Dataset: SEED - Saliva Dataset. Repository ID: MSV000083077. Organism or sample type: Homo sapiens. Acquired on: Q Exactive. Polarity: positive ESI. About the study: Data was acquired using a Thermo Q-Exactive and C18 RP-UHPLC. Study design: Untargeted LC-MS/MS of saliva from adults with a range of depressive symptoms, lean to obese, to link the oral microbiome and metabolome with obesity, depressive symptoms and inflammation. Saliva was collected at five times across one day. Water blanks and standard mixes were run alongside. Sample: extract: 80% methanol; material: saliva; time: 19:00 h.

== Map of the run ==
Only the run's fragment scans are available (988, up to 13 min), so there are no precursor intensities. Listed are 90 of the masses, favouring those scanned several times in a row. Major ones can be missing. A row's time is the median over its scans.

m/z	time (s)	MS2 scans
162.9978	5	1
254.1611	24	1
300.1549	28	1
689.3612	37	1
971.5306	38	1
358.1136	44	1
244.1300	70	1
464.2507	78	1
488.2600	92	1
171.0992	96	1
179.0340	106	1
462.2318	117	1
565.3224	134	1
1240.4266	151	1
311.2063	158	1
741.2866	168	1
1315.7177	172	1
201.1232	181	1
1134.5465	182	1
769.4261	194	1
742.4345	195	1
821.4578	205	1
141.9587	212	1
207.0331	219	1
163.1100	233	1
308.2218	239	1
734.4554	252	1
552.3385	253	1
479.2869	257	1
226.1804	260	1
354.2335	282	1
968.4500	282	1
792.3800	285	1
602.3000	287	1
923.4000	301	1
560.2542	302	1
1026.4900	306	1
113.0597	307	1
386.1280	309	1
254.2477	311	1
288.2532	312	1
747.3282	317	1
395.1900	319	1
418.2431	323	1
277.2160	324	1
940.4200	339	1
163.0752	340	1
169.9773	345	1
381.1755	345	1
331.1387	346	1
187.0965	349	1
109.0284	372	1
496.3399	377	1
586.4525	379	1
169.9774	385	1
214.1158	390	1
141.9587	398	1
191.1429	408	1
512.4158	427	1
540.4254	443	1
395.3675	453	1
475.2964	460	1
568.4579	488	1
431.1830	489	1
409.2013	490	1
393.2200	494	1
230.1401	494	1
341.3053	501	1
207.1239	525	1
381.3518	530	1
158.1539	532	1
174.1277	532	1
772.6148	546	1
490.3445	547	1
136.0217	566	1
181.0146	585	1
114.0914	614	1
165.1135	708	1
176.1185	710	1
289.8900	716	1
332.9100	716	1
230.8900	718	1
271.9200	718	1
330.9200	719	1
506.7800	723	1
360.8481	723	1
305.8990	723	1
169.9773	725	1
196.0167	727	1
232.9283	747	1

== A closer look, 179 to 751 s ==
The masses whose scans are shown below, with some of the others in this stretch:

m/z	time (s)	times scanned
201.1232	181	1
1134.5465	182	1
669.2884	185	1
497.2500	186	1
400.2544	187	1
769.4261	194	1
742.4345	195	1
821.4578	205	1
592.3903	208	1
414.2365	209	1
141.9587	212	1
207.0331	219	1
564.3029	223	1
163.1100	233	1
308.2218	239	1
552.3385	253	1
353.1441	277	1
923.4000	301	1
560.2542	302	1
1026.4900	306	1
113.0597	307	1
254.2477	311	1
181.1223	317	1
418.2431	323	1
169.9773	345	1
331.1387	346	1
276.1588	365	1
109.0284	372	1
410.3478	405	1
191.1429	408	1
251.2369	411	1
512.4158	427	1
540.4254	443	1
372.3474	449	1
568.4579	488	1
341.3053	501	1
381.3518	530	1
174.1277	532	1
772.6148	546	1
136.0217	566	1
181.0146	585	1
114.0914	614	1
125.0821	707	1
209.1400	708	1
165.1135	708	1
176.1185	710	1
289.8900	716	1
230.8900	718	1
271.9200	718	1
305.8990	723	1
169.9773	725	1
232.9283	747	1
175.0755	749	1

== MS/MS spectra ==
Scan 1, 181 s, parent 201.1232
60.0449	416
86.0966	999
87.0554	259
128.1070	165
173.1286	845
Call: The ion is C9H17N2O3+. Confidence 1.00. Class: Carboxylic acids and derivatives.
Assigned peaks:
m/z 173.1286 C8H17N2O2+ loss of CO
m/z 128.1070 C7H14NO+ loss of C2H3NO2
m/z 87.0554 C3H7N2O+
m/z 86.0966 C5H12N+
m/z 60.0449 C2H6NO+

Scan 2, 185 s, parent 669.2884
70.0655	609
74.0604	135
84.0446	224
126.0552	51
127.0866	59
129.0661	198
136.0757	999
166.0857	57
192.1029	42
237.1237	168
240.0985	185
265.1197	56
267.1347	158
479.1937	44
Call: Ion C32H41N6O10+, likely [M+H]+ of C32H40N6O10; structure open. Confidence 0.94. Class: Polypeptides.
Assigned peaks:
m/z 479.1937 C25H27N4O6+
m/z 265.1197 C14H13N6+
m/z 240.0985 C10H14N3O4+
m/z 237.1237 C12H17N2O3+
m/z 192.1029 C11H14NO2+
m/z 166.0857 C9H12NO2+
m/z 136.0757 C8H10NO+
m/z 129.0661 C5H9N2O2+
m/z 127.0866 C6H11N2O+
m/z 126.0552 C6H8NO2+
m/z 84.0446 C4H6NO+
m/z 74.0604 C3H8NO+
m/z 70.0655 C4H8N+
Possible structures for C32H40N6O10 [M+H]+ (probability):
CC(O)C(NC(=O)C(Cc1ccc(O)cc1)NC(=O)C(CCC(N)=O)NC(=O)C1CCC(=O)N1)C(=O)NC(Cc1ccccc1)C(=O)O (in silico) (0.17)
NC(=O)CCC(NC(=O)C1CCC(=O)N1)C(=O)NC(Cc1ccc(O)cc1)C(=O)NC(CCO)C(=O)NC(Cc1ccccc1)C(=O)O (in silico) (0.03)
other (0.80)

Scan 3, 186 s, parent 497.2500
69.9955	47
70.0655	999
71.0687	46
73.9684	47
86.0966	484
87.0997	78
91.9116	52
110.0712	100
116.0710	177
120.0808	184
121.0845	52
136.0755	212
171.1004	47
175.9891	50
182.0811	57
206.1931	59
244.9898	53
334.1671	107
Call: Fragments with one fitting formula: 136.0755 C8H10NO+, 120.0808 C8H10N+, 116.0710 C5H10NO2+, 110.0712 C5H8N3+, 86.0966 C5H12N+, 70.0655 C4H8N+. Often a marker: 136.0755 (tyrosine immonium), 120.0808 (phenylalanine immonium), 86.0966 (leucine or isoleucine immonium); isomers are possible. No formula scored well. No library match.

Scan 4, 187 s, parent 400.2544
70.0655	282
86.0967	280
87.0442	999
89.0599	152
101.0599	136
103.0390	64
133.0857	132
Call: The ion is C17H38NO9+. Confidence 0.97.
Assigned peaks:
m/z 133.0857 C6H13O3+
m/z 103.0390 C4H7O3+
m/z 101.0599 C5H9O2+
m/z 89.0599 C4H9O2+
m/z 87.0442 C4H7O2+

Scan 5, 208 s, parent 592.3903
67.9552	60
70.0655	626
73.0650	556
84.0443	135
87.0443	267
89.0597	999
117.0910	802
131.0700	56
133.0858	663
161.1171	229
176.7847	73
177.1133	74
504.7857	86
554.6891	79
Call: The ion is C26H58NO13+. Confidence 0.99. Class: Organooxygen compounds.
Assigned peaks:
m/z 161.1171 C8H17O3+
m/z 133.0858 C6H13O3+
m/z 131.0700 C6H11O3+
m/z 117.0910 C6H13O2+
m/z 89.0597 C4H9O2+
m/z 87.0443 C4H7O2+
m/z 73.0650 C4H9O+

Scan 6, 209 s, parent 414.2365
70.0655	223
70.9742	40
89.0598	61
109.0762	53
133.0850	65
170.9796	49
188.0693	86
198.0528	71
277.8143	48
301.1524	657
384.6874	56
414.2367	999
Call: Best ion formula, uncertain: C21H33N3NaO4+. Confidence 0.66.
Assigned peaks:
m/z 414.2367 C21H33N3NaO4+ precursor
m/z 301.1524 C15H22N2NaO3+
m/z 198.0528 C10H9NNaO2+
m/z 188.0693 C9H11NNaO2+
m/z 109.0762 C6H9N2+
m/z 70.0655 C4H8N+

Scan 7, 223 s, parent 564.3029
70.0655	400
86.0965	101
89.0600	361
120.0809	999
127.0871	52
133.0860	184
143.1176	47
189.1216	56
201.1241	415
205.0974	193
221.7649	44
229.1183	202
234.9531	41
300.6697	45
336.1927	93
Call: Ion C27H42N5O8+, likely [M+H]+ of C27H41N5O8; structure open. Confidence 0.99.
Assigned peaks:
m/z 336.1927 C17H26N3O4+
m/z 229.1183 C10H17N2O4+
m/z 205.0974 C11H13N2O2+
m/z 201.1241 C9H17N2O3+
m/z 143.1176 C7H15N2O+
m/z 127.0871 C6H11N2O+
m/z 120.0809 C8H10N+
m/z 86.0965 C5H12N+
m/z 70.0655 C4H8N+

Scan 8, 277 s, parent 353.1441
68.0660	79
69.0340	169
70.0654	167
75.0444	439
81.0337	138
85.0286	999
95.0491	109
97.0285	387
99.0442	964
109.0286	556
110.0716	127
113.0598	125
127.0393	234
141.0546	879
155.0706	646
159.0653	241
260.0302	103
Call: Fragments with one fitting formula: 159.0653 C7H11O4+, 155.0706 C8H11O3+, 141.0546 C7H9O3+, 127.0393 C6H7O3+, 113.0598 C6H9O2+, 110.0716 C5H8N3+, 109.0286 C6H5O2+, 99.0442 C5H7O2+, 97.0285 C5H5O2+, 95.0491 C6H7O+, 85.0286 C4H5O2+, 81.0337 C5H5O+, 75.0444 C3H7O2+, 70.0654 C4H8N+, 69.0340 C4H5O+. Often a marker: 70.0654 (proline immonium); isomers are possible. No formula scored well. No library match.

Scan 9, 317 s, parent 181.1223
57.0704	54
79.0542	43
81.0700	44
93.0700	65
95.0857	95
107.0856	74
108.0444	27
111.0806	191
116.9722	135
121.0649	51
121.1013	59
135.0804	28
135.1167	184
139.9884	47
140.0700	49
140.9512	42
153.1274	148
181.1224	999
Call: The ion is C11H17O2+. Confidence 1.00.
Assigned peaks:
m/z 181.1224 C11H17O2+ precursor
m/z 153.1274 C10H17O+ loss of CO
m/z 135.1167 C10H15+ loss of CH2O2
m/z 135.0804 C9H11O+ loss of C2H6O
m/z 121.1013 C9H13+ loss of C2H4O2
m/z 121.0649 C8H9O+ loss of C3H8O
m/z 111.0806 C7H11O+ loss of C4H6O
m/z 107.0856 C8H11+ loss of C3H6O2
m/z 95.0857 C7H11+ loss of C4H6O2
m/z 93.0700 C7H9+ loss of C4H8O2
m/z 81.0700 C6H9+
m/z 79.0542 C6H7+
m/z 57.0704 C4H9+

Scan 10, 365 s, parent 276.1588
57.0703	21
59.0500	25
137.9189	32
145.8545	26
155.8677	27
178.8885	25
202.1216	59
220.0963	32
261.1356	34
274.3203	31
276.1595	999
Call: Best ion formula, uncertain: C16H22NO3+. This scan alone may not settle the call.

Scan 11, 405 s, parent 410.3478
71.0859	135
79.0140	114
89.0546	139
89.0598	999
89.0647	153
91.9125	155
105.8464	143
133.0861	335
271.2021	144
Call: Best ion formula, uncertain: C21H48NO6+. Confidence 0.57.
Assigned peaks:
m/z 71.0859 C5H11+
Possible structures for C21H44O6 [M+NH4]+ (probability):
2-[2-[2-[2-(2-undecoxyethoxy)ethoxy]ethoxy]ethoxy]ethanol, CCCCCCCCCCCOCCOCCOCCOCCOCCO (0.27)
other (0.73)

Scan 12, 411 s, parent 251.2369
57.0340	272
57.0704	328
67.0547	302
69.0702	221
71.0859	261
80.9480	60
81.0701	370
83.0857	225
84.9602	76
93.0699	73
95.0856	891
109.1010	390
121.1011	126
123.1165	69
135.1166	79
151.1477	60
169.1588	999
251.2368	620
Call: The ion is C17H31O+. Confidence 1.00. Class: Organooxygen compounds.
Assigned peaks:
m/z 251.2368 C17H31O+ precursor
m/z 169.1588 C11H21O+ loss of C6H10
m/z 151.1477 C11H19+
m/z 135.1166 C10H15+
m/z 123.1165 C9H15+
m/z 121.1011 C9H13+
m/z 109.1010 C8H13+
m/z 95.0856 C7H11+
m/z 93.0699 C7H9+
m/z 83.0857 C6H11+
m/z 81.0701 C6H9+
m/z 71.0859 C5H11+
m/z 69.0702 C5H9+
m/z 67.0547 C5H7+
m/z 57.0704 C4H9+
m/z 57.0340 C3H5O+

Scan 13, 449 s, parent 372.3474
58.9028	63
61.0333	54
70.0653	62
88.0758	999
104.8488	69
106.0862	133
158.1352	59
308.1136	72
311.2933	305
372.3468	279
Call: Ion C22H46NO3+, likely [M+H]+ of C22H45NO3; structure open. Confidence 0.97. Class: Fatty Acyls.
Assigned peaks:
m/z 372.3468 C22H46NO3+ precursor
m/z 106.0862 C4H12NO2+
m/z 88.0758 C4H10NO+
m/z 70.0653 C4H8N+
Possible structures for C22H45NO3 [M+H]+ (probability):
N,N-bis(2-hydroxyethyl)octadecanamide, CCCCCCCCCCCCCCCCCC(=O)N(CCO)CCO (0.28)
2-(2-hydroxyethylamino)ethyl octadecanoate, CCCCCCCCCCCCCCCCCC(=O)OCCNCCO (0.24)
other (0.48)

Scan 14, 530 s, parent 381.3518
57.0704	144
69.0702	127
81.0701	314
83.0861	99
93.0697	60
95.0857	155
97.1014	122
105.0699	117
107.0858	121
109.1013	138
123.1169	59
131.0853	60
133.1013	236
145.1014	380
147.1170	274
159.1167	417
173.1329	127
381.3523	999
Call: The ion is C28H45+. Confidence 0.97. Class: Steroids and steroid derivatives.
Assigned peaks:
m/z 381.3523 C28H45+ precursor
m/z 173.1329 C13H17+
m/z 159.1167 C12H15+
m/z 147.1170 C11H15+
m/z 145.1014 C11H13+
m/z 133.1013 C10H13+
m/z 131.0853 C10H11+
m/z 123.1169 C9H15+
m/z 109.1013 C8H13+
m/z 107.0858 C8H11+
m/z 105.0699 C8H9+
m/z 97.1014 C7H13+
m/z 95.0857 C7H11+
m/z 93.0697 C7H9+
m/z 83.0861 C6H11+
m/z 81.0701 C6H9+
m/z 69.0702 C5H9+
m/z 57.0704 C4H9+

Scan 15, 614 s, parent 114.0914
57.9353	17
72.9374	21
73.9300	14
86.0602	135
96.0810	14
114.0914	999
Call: Ion C6H12NO+, likely [M+H]+ of C6H11NO; structure open. Confidence 0.94.
Assigned peaks:
m/z 114.0914 C6H12NO+ precursor
m/z 96.0810 C6H10N+ loss of H2O
m/z 86.0602 C4H8NO+ loss of C2H4
Possible structures for C6H11NO [M+H]+ (probability):
1-Ethyl-2-pyrrolidinone, CCN1CCCC1=O (0.40)
1-(azetidin-1-yl)propan-2-one, CC(=O)CN1CCC1 (0.03)
other (0.57)

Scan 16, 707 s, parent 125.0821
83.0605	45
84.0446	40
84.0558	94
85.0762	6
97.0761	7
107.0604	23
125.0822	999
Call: The ion is C5H9N4+. Confidence 1.00.
Assigned peaks:
m/z 125.0822 C5H9N4+ precursor
m/z 85.0762 C4H9N2+ loss of CN2
m/z 84.0558 C3H6N3+ loss of C2H3N
m/z 83.0605 C4H7N2+ loss of CH2N2

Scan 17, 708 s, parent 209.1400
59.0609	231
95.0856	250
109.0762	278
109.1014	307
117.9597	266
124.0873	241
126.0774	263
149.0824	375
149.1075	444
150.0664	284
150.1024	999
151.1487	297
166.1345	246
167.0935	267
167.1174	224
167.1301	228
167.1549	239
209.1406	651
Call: The ion is C10H17N4O+. This ion alone may not settle the call. Confidence 0.94.
Assigned peaks:
m/z 209.1406 C10H17N4O+ precursor
m/z 167.1301 C8H15N4+ loss of C2H2O
m/z 167.1174 C9H15N2O+ loss of CH2N2
m/z 167.0935 C7H11N4O+ loss of C3H6
m/z 166.1345 C9H16N3+ loss of HNCO
m/z 150.1024 C8H12N3+ loss of C2H5NO
m/z 150.0664 C7H8N3O+ loss of C3H9N
m/z 149.1075 C9H13N2+ loss of CH4N2O
m/z 149.0824 C7H9N4+ loss of C3H8O
m/z 124.0873 C6H10N3+ loss of C4H7NO
m/z 109.1014 C8H13+
m/z 109.0762 C6H9N2+
m/z 95.0856 C7H11+
m/z 59.0609 C2H7N2+

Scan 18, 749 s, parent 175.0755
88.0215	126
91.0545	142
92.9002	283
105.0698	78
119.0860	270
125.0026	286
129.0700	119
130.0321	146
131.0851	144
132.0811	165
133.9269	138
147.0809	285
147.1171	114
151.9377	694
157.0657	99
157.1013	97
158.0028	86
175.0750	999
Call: Best ion formula, uncertain: C11H11O2+.

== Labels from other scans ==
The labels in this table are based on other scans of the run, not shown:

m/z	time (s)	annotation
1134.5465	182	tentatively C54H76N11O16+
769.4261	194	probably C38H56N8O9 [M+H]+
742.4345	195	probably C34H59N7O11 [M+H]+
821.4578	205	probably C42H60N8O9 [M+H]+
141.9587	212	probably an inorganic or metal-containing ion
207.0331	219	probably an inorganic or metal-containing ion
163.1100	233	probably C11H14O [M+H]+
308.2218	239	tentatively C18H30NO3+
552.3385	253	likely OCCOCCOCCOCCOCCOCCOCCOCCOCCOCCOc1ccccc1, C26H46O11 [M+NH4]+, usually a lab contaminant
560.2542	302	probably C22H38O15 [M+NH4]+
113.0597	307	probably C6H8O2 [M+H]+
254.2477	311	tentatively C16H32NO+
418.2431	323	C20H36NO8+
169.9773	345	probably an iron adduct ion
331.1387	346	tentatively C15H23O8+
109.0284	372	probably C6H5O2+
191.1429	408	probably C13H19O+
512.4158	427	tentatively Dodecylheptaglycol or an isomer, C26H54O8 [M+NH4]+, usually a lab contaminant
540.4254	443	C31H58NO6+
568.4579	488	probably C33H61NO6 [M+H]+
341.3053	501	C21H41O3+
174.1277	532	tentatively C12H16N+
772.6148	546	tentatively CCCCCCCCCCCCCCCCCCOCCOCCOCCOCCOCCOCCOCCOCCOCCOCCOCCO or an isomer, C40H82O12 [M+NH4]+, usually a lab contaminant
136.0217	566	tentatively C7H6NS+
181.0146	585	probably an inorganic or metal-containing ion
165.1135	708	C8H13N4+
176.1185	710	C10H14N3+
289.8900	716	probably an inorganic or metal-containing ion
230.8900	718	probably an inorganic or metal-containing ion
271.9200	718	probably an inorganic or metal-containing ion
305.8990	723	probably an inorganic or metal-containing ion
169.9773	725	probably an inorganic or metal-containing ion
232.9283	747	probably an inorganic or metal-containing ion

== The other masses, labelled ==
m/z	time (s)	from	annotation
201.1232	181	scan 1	C9H17N2O3+
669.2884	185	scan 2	probably C32H40N6O10 [M+H]+
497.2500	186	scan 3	not assigned
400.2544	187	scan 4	C17H38NO9+
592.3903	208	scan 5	C26H58NO13+
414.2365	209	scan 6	tentatively C21H33N3NaO4+
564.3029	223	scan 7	probably C27H41N5O8 [M+H]+
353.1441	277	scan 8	not assigned
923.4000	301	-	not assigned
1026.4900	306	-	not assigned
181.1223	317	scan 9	C11H17O2+
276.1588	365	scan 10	tentatively C16H22NO3+
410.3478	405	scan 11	tentatively C21H48NO6+
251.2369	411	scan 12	C17H31O+
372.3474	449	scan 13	probably C22H45NO3 [M+H]+
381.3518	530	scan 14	C28H45+
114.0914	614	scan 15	probably C6H11NO [M+H]+
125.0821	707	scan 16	C5H9N4+
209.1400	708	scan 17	probably C10H17N4O+
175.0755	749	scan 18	tentatively C11H11O2+